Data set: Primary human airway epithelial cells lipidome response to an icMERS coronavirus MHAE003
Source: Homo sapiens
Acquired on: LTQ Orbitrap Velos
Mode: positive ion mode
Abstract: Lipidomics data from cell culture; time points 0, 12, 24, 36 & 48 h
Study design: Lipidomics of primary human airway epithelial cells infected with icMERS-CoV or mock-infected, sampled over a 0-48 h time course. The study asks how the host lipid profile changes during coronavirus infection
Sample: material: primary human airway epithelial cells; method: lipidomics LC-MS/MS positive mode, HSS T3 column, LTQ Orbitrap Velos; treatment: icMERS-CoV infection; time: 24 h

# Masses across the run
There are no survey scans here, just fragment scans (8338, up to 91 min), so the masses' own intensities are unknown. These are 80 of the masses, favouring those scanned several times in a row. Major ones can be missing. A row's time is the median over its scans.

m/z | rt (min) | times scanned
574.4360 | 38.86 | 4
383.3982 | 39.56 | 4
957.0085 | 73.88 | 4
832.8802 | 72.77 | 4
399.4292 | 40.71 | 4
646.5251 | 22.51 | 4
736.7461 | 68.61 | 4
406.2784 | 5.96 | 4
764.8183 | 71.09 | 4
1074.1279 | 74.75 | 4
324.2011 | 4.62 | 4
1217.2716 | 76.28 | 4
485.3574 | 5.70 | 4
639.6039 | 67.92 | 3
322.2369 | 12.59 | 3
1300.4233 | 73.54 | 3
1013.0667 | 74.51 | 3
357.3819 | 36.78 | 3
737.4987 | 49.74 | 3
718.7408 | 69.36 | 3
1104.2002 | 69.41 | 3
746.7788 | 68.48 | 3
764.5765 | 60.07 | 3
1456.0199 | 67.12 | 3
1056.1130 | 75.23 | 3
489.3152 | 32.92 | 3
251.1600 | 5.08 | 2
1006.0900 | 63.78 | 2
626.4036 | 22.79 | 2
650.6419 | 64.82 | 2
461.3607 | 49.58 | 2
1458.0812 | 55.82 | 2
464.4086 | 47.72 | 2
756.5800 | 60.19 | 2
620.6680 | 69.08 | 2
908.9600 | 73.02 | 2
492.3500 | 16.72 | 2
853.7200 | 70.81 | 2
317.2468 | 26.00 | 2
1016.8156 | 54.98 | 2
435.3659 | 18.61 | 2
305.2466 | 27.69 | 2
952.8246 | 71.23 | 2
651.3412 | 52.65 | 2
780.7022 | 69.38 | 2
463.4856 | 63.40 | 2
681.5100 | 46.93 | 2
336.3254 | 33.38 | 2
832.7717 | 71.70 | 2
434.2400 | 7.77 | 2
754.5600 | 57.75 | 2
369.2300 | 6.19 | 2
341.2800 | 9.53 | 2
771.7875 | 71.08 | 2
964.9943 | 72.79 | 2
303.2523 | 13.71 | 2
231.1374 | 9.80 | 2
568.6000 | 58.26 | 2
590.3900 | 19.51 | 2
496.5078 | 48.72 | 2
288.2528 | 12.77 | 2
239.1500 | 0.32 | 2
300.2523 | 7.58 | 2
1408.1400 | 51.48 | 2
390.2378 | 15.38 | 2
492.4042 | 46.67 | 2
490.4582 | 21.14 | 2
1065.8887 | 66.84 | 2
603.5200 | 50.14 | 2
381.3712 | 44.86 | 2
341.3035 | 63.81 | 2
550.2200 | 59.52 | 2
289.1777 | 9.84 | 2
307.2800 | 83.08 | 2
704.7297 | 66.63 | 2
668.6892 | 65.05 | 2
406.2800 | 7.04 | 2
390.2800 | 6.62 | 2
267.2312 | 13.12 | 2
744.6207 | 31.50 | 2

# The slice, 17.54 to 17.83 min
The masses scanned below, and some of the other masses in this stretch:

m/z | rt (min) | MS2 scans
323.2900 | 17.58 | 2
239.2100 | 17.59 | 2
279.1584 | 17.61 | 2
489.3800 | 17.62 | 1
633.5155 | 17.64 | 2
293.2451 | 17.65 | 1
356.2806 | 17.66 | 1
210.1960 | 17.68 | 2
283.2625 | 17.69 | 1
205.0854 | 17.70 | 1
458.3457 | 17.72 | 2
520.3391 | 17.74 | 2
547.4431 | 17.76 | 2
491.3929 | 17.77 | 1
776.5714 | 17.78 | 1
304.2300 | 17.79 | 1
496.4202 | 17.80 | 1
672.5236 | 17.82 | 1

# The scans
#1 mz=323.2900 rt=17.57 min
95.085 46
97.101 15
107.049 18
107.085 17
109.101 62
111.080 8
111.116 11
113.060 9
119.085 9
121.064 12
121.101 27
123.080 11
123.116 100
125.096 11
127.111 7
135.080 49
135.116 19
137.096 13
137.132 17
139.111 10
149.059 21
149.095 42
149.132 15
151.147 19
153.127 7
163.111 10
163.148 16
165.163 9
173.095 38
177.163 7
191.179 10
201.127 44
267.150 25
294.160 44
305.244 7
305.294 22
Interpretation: Best ion formula, uncertain: C21H39O2+.
Peak assignments: 95.085 C7H11+; 97.101 C7H13+; 107.049 C7H7O+; 107.085 C8H11+; 109.101 C8H13+; 111.080 C7H11O+; 111.116 C8H15+; 113.060 C6H9O2+; 119.085 C9H11+; 121.064 C8H9O+; 121.101 C9H13+; 123.080 C8H11O+; 123.116 C9H15+; 125.096 C8H13O+; 127.111 C8H15O+; 135.080 C9H11O+; 135.116 C10H15+; 137.096 C9H13O+; 137.132 C10H17+; 139.111 C9H15O+; 149.095 C10H13O+; 149.132 C11H17+; 151.147 C11H19+; 153.127 C10H17O+; 163.111 C11H15O+; 163.148 C12H19+; 165.163 C12H21+; 177.163 C13H21+; 191.179 C14H23+

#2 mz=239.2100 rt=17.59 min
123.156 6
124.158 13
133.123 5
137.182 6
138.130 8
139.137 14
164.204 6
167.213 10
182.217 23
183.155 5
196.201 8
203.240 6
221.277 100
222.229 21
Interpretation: Ion formula C14H27N2O+; adduct and structure open. A better scan would help confirm this. Some main peaks are unassigned, so the spectrum may be mixed.

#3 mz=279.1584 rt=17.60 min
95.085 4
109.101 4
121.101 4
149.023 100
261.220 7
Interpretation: C16H23O4+; most likely C16H22O4 as [M+H]+. No structure assigned. Class: Benzene and substituted derivatives.
Peak assignments: 95.085 C7H11+; 109.101 C8H13+; 121.101 C9H13+; 149.023 C8H5O3+

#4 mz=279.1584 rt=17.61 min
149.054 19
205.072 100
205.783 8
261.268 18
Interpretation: Ion formula C16H23O4+; adduct and structure open. A better scan would help confirm this. Some main peaks are unassigned, so the spectrum may be mixed.

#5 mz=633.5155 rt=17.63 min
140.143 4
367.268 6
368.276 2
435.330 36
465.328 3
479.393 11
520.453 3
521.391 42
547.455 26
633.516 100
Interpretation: Likely inorganic or metal-containing ion. A better scan would help confirm this.

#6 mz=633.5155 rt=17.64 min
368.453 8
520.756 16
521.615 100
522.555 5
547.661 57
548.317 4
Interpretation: Likely inorganic or metal-containing ion. A better scan would help confirm this.

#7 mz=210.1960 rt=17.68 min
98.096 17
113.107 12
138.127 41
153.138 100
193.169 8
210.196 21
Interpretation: C12H24N3+; most likely C12H23N3 as [M+H]+. No structure assigned.
Peak assignments: 98.096 C6H12N+; 113.107 C6H13N2+ loss of C6H11N; 138.127 C9H16N+ loss of C3H8N2; 153.138 C9H17N2+ loss of C3H7N; 193.169 C12H21N2+ loss of NH3; 210.196 C12H24N3+ precursor

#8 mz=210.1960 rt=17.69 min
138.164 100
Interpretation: Ion formula C12H24N3+; adduct and structure open. A better scan would help confirm this. Some main peaks are unassigned, so the spectrum may be mixed.

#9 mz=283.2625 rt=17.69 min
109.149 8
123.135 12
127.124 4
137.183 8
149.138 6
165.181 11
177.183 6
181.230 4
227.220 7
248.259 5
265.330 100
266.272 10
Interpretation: Best ion formula, uncertain: C18H35O2+. Some main peaks are unassigned, so the spectrum may be mixed.

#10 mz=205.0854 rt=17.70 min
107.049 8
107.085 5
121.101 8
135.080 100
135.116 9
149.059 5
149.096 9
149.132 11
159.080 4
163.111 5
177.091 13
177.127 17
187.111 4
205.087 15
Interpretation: Best ion formula, uncertain: C12H13O3+.
Peak assignments: 107.049 C7H7O+ loss of C5H6O2; 107.085 C8H11+ loss of C4H2O3; 121.101 C9H13+ loss of C3O3; 135.080 C9H11O+ loss of C3H2O2; 149.059 C9H9O2+ loss of C3H4O; 149.096 C10H13O+ loss of C2O2; 159.080 C11H11O+ loss of CH2O2; 177.091 C11H13O2+ loss of CO; 205.087 C12H13O3+ precursor

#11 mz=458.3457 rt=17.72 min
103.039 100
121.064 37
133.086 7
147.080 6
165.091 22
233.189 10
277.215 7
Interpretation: C25H48NO6+; most likely C25H44O6 as [M+NH4]+. No structure assigned.
Possible structures for C25H44O6 [M+NH4]+ (probability): CCCCCCC(C)(C)c1ccc(OCCOCCOCCOCCOCCO)cc1 0.39; CCCCCCCCCc1ccc(OCCOCCOCCOCCOCCO)cc1 0.16; other 0.45
Peak assignments: 103.039 C4H7O3+; 121.064 C8H9O+; 147.080 C10H11O+; 165.091 C10H13O2+; 233.189 C16H25O+

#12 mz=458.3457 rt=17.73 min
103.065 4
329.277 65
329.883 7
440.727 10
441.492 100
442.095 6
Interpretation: Ion formula C25H48NO6+; adduct and structure open. A better scan would help confirm this. Some main peaks are unassigned, so the spectrum may be mixed.

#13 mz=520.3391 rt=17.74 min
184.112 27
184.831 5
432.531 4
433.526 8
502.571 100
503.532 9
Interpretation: Ion formula C26H51NO7P+; adduct and structure open. A better scan would help confirm this. Some main peaks are unassigned, so the spectrum may be mixed.

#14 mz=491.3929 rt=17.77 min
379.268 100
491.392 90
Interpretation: Ranked ion formulas (unconfirmed): C28H51N4O3+, score 0.25. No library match.

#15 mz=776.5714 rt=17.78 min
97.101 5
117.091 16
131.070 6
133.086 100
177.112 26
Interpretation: Tentatively CCCCCCCCCCCCOCCOCCOCCOCCOCCOCCOCCOCCOCCOCCOCCOCCOCCO or a related isomer (C38H78O14, [M+NH4]+). Class: Organooxygen compounds.
Peak assignments: 97.101 C7H13+; 117.091 C6H13O2+; 131.070 C6H11O3+; 133.086 C6H13O3+; 177.112 C8H17O4+

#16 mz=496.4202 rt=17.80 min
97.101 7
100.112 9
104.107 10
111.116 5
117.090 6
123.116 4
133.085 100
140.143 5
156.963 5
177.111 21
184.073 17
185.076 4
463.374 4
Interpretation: C26H58NO7+; most likely C26H54O7 as [M+NH4]+. No structure assigned.
Possible structures for C26H54O7 [M+NH4]+ (probability): 3,6,9,12,15,18-Hexaoxadotriacontan-1-ol, CCCCCCCCCCCCCCOCCOCCOCCOCCOCCOCCO 0.31; other 0.69
Peak assignments: 97.101 C7H13+; 111.116 C8H15+; 117.090 C6H13O2+; 123.116 C9H15+

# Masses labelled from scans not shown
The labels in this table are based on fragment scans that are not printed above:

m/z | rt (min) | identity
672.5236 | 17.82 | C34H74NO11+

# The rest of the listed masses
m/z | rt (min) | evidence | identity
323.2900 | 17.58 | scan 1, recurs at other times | tentatively C21H39O2+ (perhaps background, or a peak's tail)
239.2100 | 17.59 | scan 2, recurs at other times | probably C14H27N2O+ (the spectrum may be mixed) (perhaps background, or a peak's tail)
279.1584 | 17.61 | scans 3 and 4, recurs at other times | probably C16H22O4 [M+H]+ (perhaps background, or a peak's tail)
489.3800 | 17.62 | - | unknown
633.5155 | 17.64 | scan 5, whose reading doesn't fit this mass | unknown
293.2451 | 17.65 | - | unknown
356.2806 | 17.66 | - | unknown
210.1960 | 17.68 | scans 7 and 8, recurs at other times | probably C12H23N3 [M+H]+ (perhaps background, or a peak's tail)
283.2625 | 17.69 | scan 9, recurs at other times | tentatively C18H35O2+ (the spectrum may be mixed) (perhaps background, or a peak's tail)
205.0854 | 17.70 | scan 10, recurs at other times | tentatively C12H13O3+ (perhaps background, or a peak's tail)
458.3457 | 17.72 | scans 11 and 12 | probably C25H44O6 [M+NH4]+
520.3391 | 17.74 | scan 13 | probably C26H51NO7P+ (the spectrum may be mixed)
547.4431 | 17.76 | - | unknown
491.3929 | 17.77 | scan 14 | unknown
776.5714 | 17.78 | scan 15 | tentatively CCCCCCCCCCCCOCCOCCOCCOCCOCCOCCOCCOCCOCCOCCOCCOCCOCCO or an isomer, C38H78O14 [M+NH4]+, usually a lab contaminant
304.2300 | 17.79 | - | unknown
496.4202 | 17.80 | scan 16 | probably C26H54O7 [M+NH4]+